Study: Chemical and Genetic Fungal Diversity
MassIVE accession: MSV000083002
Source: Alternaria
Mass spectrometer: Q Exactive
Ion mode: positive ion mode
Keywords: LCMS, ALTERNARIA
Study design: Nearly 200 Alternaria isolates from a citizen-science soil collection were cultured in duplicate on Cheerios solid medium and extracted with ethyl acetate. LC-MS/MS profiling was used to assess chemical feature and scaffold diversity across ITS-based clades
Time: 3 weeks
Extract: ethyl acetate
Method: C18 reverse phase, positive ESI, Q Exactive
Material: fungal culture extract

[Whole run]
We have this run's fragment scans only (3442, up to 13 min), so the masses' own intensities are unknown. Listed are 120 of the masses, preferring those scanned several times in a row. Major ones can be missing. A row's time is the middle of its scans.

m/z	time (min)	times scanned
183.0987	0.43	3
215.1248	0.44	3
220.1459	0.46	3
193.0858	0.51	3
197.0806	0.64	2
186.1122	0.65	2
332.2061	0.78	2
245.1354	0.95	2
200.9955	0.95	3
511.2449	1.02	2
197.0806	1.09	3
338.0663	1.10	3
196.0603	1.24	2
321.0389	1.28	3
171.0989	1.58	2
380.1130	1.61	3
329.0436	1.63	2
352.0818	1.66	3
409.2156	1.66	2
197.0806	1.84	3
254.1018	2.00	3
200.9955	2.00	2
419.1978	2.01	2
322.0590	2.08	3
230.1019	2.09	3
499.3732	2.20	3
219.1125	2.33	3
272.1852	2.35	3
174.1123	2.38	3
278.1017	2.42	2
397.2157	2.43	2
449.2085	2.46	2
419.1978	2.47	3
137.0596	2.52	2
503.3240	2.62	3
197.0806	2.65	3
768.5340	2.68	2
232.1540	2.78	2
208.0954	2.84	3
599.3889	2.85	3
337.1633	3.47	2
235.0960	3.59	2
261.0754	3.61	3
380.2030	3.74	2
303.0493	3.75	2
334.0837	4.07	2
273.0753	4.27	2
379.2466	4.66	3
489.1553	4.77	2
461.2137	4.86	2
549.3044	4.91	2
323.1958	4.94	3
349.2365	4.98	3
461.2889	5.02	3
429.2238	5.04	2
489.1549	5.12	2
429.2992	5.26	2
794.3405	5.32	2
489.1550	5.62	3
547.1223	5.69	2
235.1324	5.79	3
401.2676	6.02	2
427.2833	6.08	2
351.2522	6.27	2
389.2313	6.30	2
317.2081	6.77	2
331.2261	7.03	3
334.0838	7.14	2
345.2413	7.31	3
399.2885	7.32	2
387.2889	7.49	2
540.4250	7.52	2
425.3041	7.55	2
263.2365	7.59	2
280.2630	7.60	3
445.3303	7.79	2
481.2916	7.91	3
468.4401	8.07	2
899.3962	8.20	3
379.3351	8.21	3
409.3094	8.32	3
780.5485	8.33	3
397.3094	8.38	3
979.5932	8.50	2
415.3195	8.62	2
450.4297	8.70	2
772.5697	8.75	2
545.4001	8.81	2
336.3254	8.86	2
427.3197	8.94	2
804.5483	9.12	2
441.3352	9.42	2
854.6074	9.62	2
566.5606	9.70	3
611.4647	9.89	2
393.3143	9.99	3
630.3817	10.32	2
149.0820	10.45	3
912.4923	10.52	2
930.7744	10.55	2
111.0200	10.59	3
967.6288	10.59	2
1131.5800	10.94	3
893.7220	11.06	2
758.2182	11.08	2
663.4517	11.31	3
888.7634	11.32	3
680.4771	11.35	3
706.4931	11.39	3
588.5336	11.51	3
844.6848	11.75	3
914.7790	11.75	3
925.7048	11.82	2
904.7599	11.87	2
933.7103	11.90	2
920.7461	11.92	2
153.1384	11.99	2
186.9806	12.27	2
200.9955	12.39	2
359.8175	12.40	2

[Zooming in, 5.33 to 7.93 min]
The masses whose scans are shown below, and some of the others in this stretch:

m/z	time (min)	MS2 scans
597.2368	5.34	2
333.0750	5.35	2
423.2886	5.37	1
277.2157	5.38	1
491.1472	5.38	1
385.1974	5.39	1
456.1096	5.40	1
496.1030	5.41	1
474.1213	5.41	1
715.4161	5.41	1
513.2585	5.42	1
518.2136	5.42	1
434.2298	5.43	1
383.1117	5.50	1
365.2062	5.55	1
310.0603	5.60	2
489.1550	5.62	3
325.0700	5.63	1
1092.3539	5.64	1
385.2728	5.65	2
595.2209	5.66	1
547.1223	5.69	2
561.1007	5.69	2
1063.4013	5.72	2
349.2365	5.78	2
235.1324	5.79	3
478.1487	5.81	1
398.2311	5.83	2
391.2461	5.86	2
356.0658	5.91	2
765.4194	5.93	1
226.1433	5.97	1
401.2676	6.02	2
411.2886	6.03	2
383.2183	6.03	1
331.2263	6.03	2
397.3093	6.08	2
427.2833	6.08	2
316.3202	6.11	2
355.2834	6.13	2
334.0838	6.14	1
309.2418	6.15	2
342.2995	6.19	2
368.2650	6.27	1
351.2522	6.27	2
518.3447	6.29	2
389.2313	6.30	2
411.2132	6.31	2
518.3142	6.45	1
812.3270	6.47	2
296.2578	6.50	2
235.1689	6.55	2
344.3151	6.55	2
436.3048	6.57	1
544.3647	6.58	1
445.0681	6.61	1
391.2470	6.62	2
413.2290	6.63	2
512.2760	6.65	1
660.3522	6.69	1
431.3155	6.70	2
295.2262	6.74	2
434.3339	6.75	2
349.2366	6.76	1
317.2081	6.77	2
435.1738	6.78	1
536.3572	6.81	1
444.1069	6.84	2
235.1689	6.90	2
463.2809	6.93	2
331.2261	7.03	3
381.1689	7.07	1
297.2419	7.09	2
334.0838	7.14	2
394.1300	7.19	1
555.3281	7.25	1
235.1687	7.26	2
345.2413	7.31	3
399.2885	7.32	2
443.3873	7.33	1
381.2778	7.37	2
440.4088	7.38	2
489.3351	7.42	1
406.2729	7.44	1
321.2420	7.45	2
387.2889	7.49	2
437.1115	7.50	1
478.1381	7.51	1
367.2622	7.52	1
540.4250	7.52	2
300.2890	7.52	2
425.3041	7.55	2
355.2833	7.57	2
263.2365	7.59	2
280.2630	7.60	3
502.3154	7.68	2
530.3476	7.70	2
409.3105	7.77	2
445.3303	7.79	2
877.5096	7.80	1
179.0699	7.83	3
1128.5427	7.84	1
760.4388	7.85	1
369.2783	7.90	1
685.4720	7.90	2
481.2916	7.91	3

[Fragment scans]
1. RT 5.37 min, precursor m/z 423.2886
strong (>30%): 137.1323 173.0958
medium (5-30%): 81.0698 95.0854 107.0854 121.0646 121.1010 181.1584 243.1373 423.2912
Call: Best ion formula, uncertain: C28H39O3+.
Fragment ions: m/z 81.0698 C6H9+; m/z 95.0854 C7H11+; m/z 107.0854 C8H11+; m/z 121.0646 C8H9O+; m/z 121.1010 C9H13+; m/z 137.1323 C10H17+; m/z 173.0958 C12H13O+; m/z 181.1584 C12H21O+; m/z 243.1373 C16H19O2+ (loss of C12H20O); m/z 423.2912 C28H39O3+ (precursor)

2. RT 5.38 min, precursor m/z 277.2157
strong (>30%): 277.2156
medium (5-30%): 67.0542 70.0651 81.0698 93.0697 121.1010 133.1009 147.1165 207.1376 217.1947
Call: Neutral losses: C2H4O2 to 217.1947. Fragments with one fitting formula: 147.1165 C11H15+, 133.1009 C10H13+, 121.1010 C9H13+, 93.0697 C7H9+, 81.0698 C6H9+, 70.0651 C4H8N+, 67.0542 C5H7+. Commonly read as 70.0651 (proline immonium), though other structures fit.

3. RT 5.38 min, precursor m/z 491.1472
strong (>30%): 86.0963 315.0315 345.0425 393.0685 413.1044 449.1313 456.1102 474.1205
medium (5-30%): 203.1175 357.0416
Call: Likely metal adduct ion.

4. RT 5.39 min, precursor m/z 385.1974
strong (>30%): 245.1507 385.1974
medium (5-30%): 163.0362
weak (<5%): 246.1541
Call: Ion C21H30NaO5+, likely [M+Na]+ of C21H30O5; structure open.
Chance of each structure for C21H30O5 [M+Na]+: Talarolutin A, CC1CC(=O)C2=C(O1)OC1(C)CCC3C(C)(C)C(O)CC(=O)C3(C)C1C2 6%; CC1CC(=O)C2=C(O1)OC1(C)CCC3(O)C(C)(C)CCC(=O)C3(C)C1C2 4%; something else 90%
Fragment ions: m/z 163.0362 C7H8NaO3+; m/z 245.1507 C14H22NaO2+ (loss of C7H8O3); m/z 385.1974 C21H30NaO5+ (precursor)

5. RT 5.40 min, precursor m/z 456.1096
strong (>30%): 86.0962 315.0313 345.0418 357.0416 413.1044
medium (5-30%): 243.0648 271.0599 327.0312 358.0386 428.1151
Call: Neutral losses: CO to 428.1151, HNCO to 413.1044. Formula candidates: C23H22NO7S+ 0.63. Assuming C23H22NO7S+: assigned ions: 428.1151 C22H22NO6S+, 413.1044 C22H21O6S+, 358.0386 C17H12NO6S+, 357.0416 C18H13O6S+, 345.0418 C17H13O6S+, 327.0312 C17H11O5S+, 315.0313 C16H11O5S+, 271.0599 C15H11O5+, 243.0648 C14H11O4+, 86.0962 C5H12N+.

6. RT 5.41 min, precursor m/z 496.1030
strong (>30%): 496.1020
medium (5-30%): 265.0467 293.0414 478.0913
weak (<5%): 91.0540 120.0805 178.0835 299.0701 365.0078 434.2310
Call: Formula candidates: C23H23NNaO8S+ 0.82. If right, neutral C23H23NO8S, [M+Na]+. Assuming C23H23NNaO8S+: assigned ions: 478.0913 C23H21NNaO7S+, 365.0078 C17H10NaO6S+, 265.0467 C14H10NaO4+, 178.0835 C8H13NNaO2+, 120.0805 C8H10N+, 91.0540 C7H7+.

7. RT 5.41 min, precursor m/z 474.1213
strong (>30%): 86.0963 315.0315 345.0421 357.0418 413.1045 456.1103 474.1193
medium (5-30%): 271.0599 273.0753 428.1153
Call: Neutral losses: H2O to 456.1103, CH2O2 to 428.1153. Formula candidates: C23H24NO8S+ 0.82. Assuming C23H24NO8S+: assigned product ions: 456.1103 C23H22NO7S+, 428.1153 C22H22NO6S+, 413.1045 C22H21O6S+, 357.0418 C18H13O6S+, 345.0421 C17H13O6S+, 315.0315 C16H11O5S+, 273.0753 C15H13O5+, 271.0599 C15H11O5+, 86.0963 C5H12N+.

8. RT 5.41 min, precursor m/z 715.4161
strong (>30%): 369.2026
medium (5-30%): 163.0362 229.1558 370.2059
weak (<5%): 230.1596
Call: Best ion formula, uncertain: C42H60NaO8+.
Fragment ions: m/z 163.0362 C7H8NaO3+; m/z 229.1558 C14H22NaO+; m/z 369.2026 C21H30NaO4+

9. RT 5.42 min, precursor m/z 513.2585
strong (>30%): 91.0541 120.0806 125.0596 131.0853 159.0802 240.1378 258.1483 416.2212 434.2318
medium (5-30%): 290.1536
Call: [M+NH4]+ of C28H33NO7. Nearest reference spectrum Cytochalasine, CC1CC=CC2C3OC3(C)C(C)C3C(Cc4ccccc4)NC(=O)C23OC(=O)OC=CC(C)(O)C1=O; the fit is partial, so an isomer is as likely. Class: Cytochalasans.
Fragment ions: m/z 91.0541 C7H7+; m/z 120.0806 C8H10N+; m/z 125.0596 C7H9O2+; m/z 131.0853 C10H11+; m/z 159.0802 C11H11O+; m/z 240.1378 C16H18NO+; m/z 258.1483 C16H20NO2+; m/z 290.1536 C20H20NO+; m/z 416.2212 C27H30NO3+; m/z 434.2318 C27H32NO4+ (loss of CH5NO3)

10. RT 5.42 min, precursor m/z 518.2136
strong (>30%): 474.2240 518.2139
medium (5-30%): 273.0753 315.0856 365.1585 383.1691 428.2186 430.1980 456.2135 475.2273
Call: Elutes with scan 9, and together they fit one molecule, C28H33NO7, as [M+NH4]+ there and [M+Na]+ here. That would make the ion C28H33NNaO7+.
Fragment ions: m/z 273.0753 C15H13O5+; m/z 315.0856 C17H15O6+; m/z 365.1585 C19H25O7+ (loss of C9H8NNa); m/z 383.1691 C20H26NNaO5+•; m/z 428.2186 C26H31NNaO3+ (loss of C2H2O4); m/z 430.1980 C25H29NNaO4+ (loss of C3H4O3); m/z 456.2135 C27H31NNaO4+ (loss of CH2O3); m/z 474.2240 C27H33NNaO5+ (loss of CO2); m/z 518.2139 C28H33NNaO7+ (precursor)

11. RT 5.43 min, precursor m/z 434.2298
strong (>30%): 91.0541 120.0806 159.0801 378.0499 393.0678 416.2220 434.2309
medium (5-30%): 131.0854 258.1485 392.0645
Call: Composition C27H32NO4+; not identified further. Possibly formed in the source.
Fragment ions: m/z 91.0541 C7H7+; m/z 120.0806 C8H10N+; m/z 131.0854 C10H11+; m/z 159.0801 C11H11O+; m/z 258.1485 C16H20NO2+ (loss of C11H12O2); m/z 416.2220 C27H30NO3+ (loss of H2O); m/z 434.2309 C27H32NO4+ (precursor)

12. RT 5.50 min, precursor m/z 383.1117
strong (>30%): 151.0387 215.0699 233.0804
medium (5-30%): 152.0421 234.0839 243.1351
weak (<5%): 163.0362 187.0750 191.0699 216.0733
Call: Tentatively mitorubrin, CC=CC1=CC2=CC(=O)C(C)(OC(=O)c3c(C)cc(O)cc3O)C(=O)C2=CO1 (C21H18O7, [M+H]+).
Chance of each structure: mitorubrin, CC=CC1=CC2=CC(=O)C(C)(OC(=O)c3c(C)cc(O)cc3O)C(=O)C2=CO1 as [M+H]+ 56%; Purpurquinone C, CC=CC1=CC2=CC(=O)C(C)(OC(=O)c3c(C)cc(O)cc3O)C(=O)C2(O)CO1 as [M+H-H2O]+ 3%; Talaraculone F, Cc1cc(O)cc(O)c1C(=O)OC1C2=COC(C=CCO)=CC2=CC(=O)C1(C)O as [M+H-H2O]+ 3%; something else 38%
Fragment ions: m/z 151.0387 C8H7O3+; m/z 215.0699 C13H11O3+ (loss of C8H8O4); m/z 233.0804 C13H13O4+ (loss of C8H6O3)

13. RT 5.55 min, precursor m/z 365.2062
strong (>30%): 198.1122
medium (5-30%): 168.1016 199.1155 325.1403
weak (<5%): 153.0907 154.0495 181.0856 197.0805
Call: Formula candidates: C19H29N2O5+ 0.78. If right, neutral C19H28N2O5, [M+H]+. Assuming C19H29N2O5+: assigned product ions: 198.1122 C10H16NO3+, 197.0805 C10H13O4+, 168.1016 C9H14NO2+, 153.0907 C9H13O2+.

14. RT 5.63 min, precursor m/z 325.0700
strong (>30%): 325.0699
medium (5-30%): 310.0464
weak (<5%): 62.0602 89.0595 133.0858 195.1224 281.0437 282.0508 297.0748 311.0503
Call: Likely Sterigmatocystin, COc1cc2c(c3oc4cccc(O)c4c(=O)c13)C1C=COC1O2 (C18H12O6, [M+H]+). Class: Benzopyrans.
Chance of each structure for C18H12O6 [M+H]+: Sterigmatocystin, COc1cc2c(c3oc4cccc(O)c4c(=O)c13)C1C=COC1O2 71%; 4-(furan-3-yl)-3,8-dihydroxy-1-methoxyxanthen-9-one, COc1cc(O)c(-c2ccoc2)c2oc3cccc(O)c3c(=O)c12 3%; something else 26%
Fragment ions: m/z 281.0437 C16H9O5+ (loss of C2H4O); m/z 297.0748 C17H13O5+ (loss of CO); m/z 310.0464 C17H10O6+•; m/z 325.0699 C18H13O6+ (precursor)

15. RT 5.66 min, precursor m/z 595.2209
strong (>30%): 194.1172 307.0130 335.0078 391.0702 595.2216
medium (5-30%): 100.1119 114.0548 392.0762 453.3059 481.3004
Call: Fragments with one fitting formula: 114.0548 C5H8NO2+, 100.1119 C6H14N+.

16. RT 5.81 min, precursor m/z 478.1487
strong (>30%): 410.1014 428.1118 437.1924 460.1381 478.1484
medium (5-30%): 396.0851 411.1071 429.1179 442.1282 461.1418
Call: Ion C26H24NO8+, likely [M+H]+ of C26H23NO8; structure open.
Fragment ions: m/z 396.0851 C24H14NO5+; m/z 410.1014 C25H16NO5+; m/z 428.1118 C25H18NO6+; m/z 442.1282 C26H20NO6+ (loss of 2 H2O); m/z 460.1381 C26H22NO7+ (loss of H2O); m/z 478.1484 C26H24NO8+ (precursor)

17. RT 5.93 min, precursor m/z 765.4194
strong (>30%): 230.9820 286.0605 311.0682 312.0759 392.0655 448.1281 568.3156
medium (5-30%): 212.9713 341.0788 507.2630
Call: No annotation.

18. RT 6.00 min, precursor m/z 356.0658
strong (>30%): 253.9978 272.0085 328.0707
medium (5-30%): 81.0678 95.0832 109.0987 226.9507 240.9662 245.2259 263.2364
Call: Neutral losses: CO to 328.0707.

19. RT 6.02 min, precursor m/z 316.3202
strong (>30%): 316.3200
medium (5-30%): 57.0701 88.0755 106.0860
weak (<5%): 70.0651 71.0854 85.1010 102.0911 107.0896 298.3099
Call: Composition C19H42NO2+; not identified further.
Fragment ions: m/z 57.0701 C4H9+; m/z 71.0854 C5H11+; m/z 85.1010 C6H13+; m/z 316.3200 C19H42NO2+ (precursor)

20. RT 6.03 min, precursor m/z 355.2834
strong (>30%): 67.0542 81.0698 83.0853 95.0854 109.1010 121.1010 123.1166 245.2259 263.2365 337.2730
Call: Composition C21H39O4+; not identified further.
Fragment ions: m/z 67.0542 C5H7+; m/z 81.0698 C6H9+; m/z 83.0853 C6H11+; m/z 95.0854 C7H11+; m/z 109.1010 C8H13+; m/z 121.1010 C9H13+; m/z 123.1166 C9H15+; m/z 245.2259 C18H29+; m/z 263.2365 C18H31O+ (loss of C3H8O3); m/z 337.2730 C21H37O3+ (loss of H2O)

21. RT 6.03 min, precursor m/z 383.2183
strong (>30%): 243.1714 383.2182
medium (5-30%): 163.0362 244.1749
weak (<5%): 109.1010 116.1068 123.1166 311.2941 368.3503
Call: Ion C22H32NaO4+, likely [M+Na]+ of C22H32O4; structure open.
Chance of each structure for C22H32O4 [M+Na]+: Guignardone Y, COC1CC(O)C2=C(CC3C(C(C)=CCC=C(C)C)CCC3(C)O2)C1=O 22%; BCA 5, COC1CCC(=O)C(CC2C(C(C)=CCC=C(C)C)=CCC2(C)O)=C1O 5%; something else 73%
Fragment ions: m/z 163.0362 C7H8NaO3+; m/z 243.1714 C15H24NaO+ (loss of C7H8O3); m/z 383.2182 C22H32NaO4+ (precursor)

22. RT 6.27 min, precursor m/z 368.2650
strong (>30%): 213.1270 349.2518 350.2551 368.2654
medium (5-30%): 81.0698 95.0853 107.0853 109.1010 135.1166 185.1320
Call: Fragments with one fitting formula: 135.1166 C10H15+, 109.1010 C8H13+, 107.0853 C8H11+, 95.0853 C7H11+, 81.0698 C6H9+.

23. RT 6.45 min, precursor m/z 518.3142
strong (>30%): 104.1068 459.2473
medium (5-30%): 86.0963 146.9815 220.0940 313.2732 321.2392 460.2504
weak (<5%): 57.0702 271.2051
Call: Fragments with one fitting formula: 104.1068 C5H14NO+, 86.0963 C5H12N+. Commonly read as 104.1068 (choline), 86.0963 (leucine or isoleucine immonium), though other structures fit.

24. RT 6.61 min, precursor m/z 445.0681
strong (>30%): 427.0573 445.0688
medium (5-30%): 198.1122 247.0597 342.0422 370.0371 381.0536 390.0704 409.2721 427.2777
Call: Ion C20H17N2O8S+, likely [M+H]+ of C20H16N2O8S; structure open.
Fragment ions: m/z 247.0597 C13H11O5+ (loss of C7H6N2O3S); m/z 342.0422 C17H12NO5S+ (loss of C3H5NO3); m/z 370.0371 C18H12NO6S+ (loss of C2H5NO2); m/z 381.0536 C19H13N2O5S+ (loss of CH2O2 + H2O); m/z 427.0573 C20H15N2O7S+ (loss of H2O); m/z 445.0688 C20H17N2O8S+ (precursor)

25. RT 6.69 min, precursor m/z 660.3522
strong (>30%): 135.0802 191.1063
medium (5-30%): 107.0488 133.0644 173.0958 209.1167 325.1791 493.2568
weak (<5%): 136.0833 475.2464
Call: Likely CC(C)(c1ccc(OCC(O)CO)cc1)c1ccc(OCC(O)COc2ccc(C(C)(C)c3ccc(OCC4CO4)cc3)cc2)cc1 (C39H46O8, [M+NH4]+). Class: Benzene and substituted derivatives.
Chance of each structure for C39H46O8 [M+NH4]+: CC(C)(c1ccc(OCC(O)CO)cc1)c1ccc(OCC(O)COc2ccc(C(C)(C)c3ccc(OCC4CO4)cc3)cc2)cc1 75%; something else 25%
Fragment ions: m/z 107.0488 C7H7O+; m/z 133.0644 C9H9O+; m/z 135.0802 C9H11O+; m/z 173.0958 C12H13O+; m/z 191.1063 C12H15O2+ (piece *C(C)(C)c1ccc(OCC2CO2)cc1); m/z 209.1167 C12H17O3+ (piece *C(C)(C)c1ccc(OCC(O)CO)cc1); m/z 325.1791 C21H25O3+; m/z 475.2464 C30H35O5+ (loss of C9H15NO3); m/z 493.2568 C30H37O6+ (loss of C9H13NO2)

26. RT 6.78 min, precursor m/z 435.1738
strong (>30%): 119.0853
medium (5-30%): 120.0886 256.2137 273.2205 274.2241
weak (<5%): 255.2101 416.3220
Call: Fragments with one fitting formula: 119.0853 C9H11+.

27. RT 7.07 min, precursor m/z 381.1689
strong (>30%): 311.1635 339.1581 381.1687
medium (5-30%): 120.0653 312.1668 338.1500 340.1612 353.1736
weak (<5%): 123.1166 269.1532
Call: [M+H]+ of C23H24O5; a weak lead is rotiorin, CCC(C)C=C(C)C=CC1=CC2=CC3=C(C(C)=O)C(=O)OC3(C)C(=O)C2=CO1 or something close to it.
Chance of each structure for C23H24O5 [M+H]+: rotiorin, CCC(C)C=C(C)C=CC1=CC2=CC3=C(C(C)=O)C(=O)OC3(C)C(=O)C2=CO1 22%; CCC(C)C=C(C)C=CC1=CC2=CC(=O)C3(C)OC(=O)C(C(C)=O)=C3C2=CO1 13%; something else 65%
Fragment ions: m/z 123.1166 C9H15+; m/z 269.1532 C18H21O2+ (loss of C5H4O3); m/z 311.1635 C20H23O3+ (loss of C3H2O2); m/z 339.1581 C21H23O4+ (loss of C2H2O); m/z 353.1736 C22H25O4+ (loss of CO); m/z 381.1687 C23H25O5+ (precursor)

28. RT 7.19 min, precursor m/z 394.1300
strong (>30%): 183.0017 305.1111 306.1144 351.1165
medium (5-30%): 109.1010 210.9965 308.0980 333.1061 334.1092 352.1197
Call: Fragments with one fitting formula: 109.1010 C8H13+. Formula candidates: C13H25NNaO11+ 0.08.

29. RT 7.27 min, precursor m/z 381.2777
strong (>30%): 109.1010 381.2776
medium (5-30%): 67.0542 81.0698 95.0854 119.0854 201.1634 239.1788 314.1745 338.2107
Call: Ion C26H37O2+, likely [M+H-2H2O]+ of C26H40O4; structure open. Class: Prenol lipids.
Chance of each structure for C26H40O4 [M+H-2H2O]+: COC1CC2C(C)(CCC23OC(C=C(C)C)CC3C)CC2C3C1=COC3CC2(C)O 11%; something else 89%
Fragment ions: m/z 67.0542 C5H7+; m/z 81.0698 C6H9+; m/z 95.0854 C7H11+; m/z 109.1010 C8H13+; m/z 119.0854 C9H11+; m/z 201.1634 C15H21+ (loss of C11H16O2); m/z 239.1788 C18H23+ (loss of C8H14O2); m/z 381.2776 C26H37O2+ (precursor)

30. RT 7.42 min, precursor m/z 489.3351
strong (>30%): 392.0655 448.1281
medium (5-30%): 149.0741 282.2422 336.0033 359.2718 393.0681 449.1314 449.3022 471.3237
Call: Ion C25H49N2O5S+, likely [M+H]+ of C25H48N2O5S; structure open. Much of the strong signal is not assigned to this ion.

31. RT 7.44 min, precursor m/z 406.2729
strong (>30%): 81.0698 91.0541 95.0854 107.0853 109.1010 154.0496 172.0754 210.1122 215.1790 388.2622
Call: Neutral losses: H2O to 388.2622. Fragments with one fitting formula: 154.0496 C7H8NO3+, 109.1010 C8H13+, 107.0853 C8H11+, 95.0854 C7H11+, 91.0541 C7H7+, 81.0698 C6H9+. Commonly read as 91.0541 (benzyl or tropylium), though other structures fit. Formula candidates: C19H40N3O4S+ 0.11.

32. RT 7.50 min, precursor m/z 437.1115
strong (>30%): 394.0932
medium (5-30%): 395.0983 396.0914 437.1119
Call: Ion C23H23ClNaO5+, likely [M+Na]+ of C23H23ClO5; structure open. Another ion of the same compound would help confirm this.
Fragment ions: m/z 394.0932 C21H20ClNaO4+•; m/z 437.1119 C23H23ClNaO5+ (precursor)

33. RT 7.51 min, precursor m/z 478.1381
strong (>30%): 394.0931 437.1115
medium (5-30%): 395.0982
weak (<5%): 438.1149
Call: Not annotated.

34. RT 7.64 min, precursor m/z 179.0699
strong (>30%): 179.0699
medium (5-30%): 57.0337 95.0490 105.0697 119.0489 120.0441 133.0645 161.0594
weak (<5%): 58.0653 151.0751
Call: Ion C10H11O3+, likely [M+H]+ of C10H10O3; structure open.
Fragment ions: m/z 57.0337 C3H5O+ (loss of C7H6O2); m/z 95.0490 C6H7O+ (loss of C4H4O2); m/z 105.0697 C8H9+ (loss of C2H2O3); m/z 119.0489 C8H7O+ (loss of C2H4O2); m/z 133.0645 C9H9O+ (loss of CH2O2); m/z 151.0751 C9H11O2+ (loss of CO); m/z 161.0594 C10H9O2+ (loss of H2O); m/z 179.0699 C10H11O3+ (precursor)

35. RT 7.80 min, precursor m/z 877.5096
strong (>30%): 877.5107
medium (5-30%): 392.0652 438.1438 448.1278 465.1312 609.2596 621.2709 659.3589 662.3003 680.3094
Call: No confident match or formula.

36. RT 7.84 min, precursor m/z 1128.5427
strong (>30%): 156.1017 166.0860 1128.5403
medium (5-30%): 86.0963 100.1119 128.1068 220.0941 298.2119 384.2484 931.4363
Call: Fragments with one fitting formula: 156.1017 C8H14NO2+, 128.1068 C7H14NO+, 100.1119 C6H14N+, 86.0963 C5H12N+. Commonly read as 86.0963 (leucine or isoleucine immonium), though other structures fit.

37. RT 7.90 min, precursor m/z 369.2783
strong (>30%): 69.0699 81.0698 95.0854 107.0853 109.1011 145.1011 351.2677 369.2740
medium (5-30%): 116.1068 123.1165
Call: Neutral losses: H2O to 351.2677. Fragments with one fitting formula: 145.1011 C11H13+, 123.1165 C9H15+, 116.1068 C6H14NO+, 109.1011 C8H13+, 107.0853 C8H11+, 95.0854 C7H11+, 81.0698 C6H9+, 69.0699 C5H9+.

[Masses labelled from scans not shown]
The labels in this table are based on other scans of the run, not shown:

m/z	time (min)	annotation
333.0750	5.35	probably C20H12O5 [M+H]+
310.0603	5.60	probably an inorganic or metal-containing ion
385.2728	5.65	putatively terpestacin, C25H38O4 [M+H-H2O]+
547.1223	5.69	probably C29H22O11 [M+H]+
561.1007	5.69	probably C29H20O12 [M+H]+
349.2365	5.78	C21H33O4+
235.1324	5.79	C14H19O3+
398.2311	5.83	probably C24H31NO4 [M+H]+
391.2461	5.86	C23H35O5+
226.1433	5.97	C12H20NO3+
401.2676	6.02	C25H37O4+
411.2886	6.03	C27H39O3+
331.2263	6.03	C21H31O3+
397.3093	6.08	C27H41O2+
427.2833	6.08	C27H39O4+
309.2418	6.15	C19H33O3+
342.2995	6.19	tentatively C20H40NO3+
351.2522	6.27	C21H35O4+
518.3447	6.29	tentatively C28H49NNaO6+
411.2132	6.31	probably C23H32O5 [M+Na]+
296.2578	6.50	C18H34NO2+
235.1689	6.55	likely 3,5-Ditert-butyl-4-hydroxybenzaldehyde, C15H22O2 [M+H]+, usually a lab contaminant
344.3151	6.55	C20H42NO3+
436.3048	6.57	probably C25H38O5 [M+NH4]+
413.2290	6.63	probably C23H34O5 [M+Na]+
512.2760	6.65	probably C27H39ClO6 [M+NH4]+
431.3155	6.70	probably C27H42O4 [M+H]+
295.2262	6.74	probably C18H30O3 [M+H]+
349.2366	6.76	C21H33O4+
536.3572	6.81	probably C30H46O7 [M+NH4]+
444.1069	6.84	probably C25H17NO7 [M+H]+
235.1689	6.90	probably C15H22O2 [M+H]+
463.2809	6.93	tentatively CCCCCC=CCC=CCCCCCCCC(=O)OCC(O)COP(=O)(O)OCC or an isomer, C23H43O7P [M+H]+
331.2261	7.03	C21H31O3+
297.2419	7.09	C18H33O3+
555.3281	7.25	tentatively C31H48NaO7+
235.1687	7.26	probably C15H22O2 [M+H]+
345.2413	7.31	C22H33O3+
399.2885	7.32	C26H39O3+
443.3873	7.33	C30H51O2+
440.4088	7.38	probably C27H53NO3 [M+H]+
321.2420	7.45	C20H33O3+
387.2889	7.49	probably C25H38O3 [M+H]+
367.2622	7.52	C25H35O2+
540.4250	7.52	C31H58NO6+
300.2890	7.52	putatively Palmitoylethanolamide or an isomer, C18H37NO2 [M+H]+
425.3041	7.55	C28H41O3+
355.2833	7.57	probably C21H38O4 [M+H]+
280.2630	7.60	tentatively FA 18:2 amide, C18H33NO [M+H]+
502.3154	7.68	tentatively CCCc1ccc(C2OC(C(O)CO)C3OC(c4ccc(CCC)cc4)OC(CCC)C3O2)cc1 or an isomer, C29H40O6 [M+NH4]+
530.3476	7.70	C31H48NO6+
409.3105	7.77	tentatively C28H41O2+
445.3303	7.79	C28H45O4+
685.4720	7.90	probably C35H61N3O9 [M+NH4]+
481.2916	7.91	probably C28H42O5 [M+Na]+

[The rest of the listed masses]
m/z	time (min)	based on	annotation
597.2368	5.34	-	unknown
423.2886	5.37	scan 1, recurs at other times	tentatively C28H39O3+ (perhaps background, or a peak's tail)
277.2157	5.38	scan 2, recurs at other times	unknown (perhaps background, or a peak's tail)
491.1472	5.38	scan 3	probably a metal adduct ion
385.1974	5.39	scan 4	probably C21H30O5 [M+Na]+
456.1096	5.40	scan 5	unknown
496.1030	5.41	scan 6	unknown
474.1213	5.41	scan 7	unknown
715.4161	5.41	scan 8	tentatively C42H60NaO8+
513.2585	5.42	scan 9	tentatively Cytochalasine or an isomer, C28H33NO7 [M+NH4]+
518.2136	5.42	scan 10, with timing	probably [M+Na]+ of the molecule that gives 513.2585 (tentatively Cytochalasine or an isomer)
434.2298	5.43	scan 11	probably C27H32NO4+
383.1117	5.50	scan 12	tentatively mitorubrin, C21H18O7 [M+H]+
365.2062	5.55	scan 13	unknown
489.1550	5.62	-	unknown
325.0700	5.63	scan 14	likely Sterigmatocystin, C18H12O6 [M+H]+
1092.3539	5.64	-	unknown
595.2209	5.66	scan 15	unknown
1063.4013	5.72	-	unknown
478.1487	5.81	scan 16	probably C26H23NO8 [M+H]+
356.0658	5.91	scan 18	unknown
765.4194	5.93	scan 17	unknown
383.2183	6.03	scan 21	probably C22H32O4 [M+Na]+
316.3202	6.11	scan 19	C19H42NO2+
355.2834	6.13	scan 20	C21H39O4+
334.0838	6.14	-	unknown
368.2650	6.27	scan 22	unknown
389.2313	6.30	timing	probably [M+H]+ of the molecule that gives 411.2132 (C23H32O5)
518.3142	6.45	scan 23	unknown
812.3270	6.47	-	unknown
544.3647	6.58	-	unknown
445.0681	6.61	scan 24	probably C20H16N2O8S [M+H]+
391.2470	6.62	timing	probably [M+H]+ of the molecule that gives 413.2290 (C23H34O5)
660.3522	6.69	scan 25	likely CC(C)(c1ccc(OCC(O)CO)cc1)c1ccc(OCC(O)COc2ccc(C(C)(C)c3ccc(OCC4CO4)cc3)cc2)cc1, C39H46O8 [M+NH4]+, usually a lab contaminant
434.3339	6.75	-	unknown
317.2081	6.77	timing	probably [M+Na]+ of the molecule that gives 295.2262 (C18H30O3)
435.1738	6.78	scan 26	unknown
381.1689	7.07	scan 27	tentatively rotiorin or an isomer, C23H24O5 [M+H]+
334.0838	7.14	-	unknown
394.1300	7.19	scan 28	unknown
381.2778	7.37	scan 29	probably C26H40O4 [M+H-2H2O]+
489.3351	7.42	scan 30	probably C25H48N2O5S [M+H]+ (the spectrum may be mixed)
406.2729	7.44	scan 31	unknown
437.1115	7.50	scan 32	probably C23H23ClO5 [M+Na]+
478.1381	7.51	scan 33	unknown
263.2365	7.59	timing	probably [M+H-NH3]+ of the molecule that gives 280.2630 (tentatively FA 18:2 amide)
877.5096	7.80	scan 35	unknown
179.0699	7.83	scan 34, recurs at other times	probably C10H10O3 [M+H]+ (perhaps background, or a peak's tail)
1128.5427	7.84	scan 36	unknown
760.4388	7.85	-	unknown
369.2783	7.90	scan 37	unknown

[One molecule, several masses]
- At 5.42 min, 2 masses probably come from one molecule, tentatively Cytochalasine or an isomer (C28H33NO7): 513.2585 [M+NH4]+ and 518.2136 [M+Na]+.
- At 6.31 min, 2 masses probably come from one molecule, C23H32O5: 411.2132 [M+Na]+ and 389.2313 [M+H]+.
- At 6.63 min, 2 masses probably come from one molecule, C23H34O5: 413.2290 [M+Na]+ and 391.2470 [M+H]+.
- At 6.74 min, 2 masses probably come from one molecule, C18H30O3: 295.2262 [M+H]+ and 317.2081 [M+Na]+.
- At 7.60 min, 2 masses probably come from one molecule, tentatively FA 18:2 amide (C18H33NO): 280.2630 [M+H]+ and 263.2365 [M+H-NH3]+.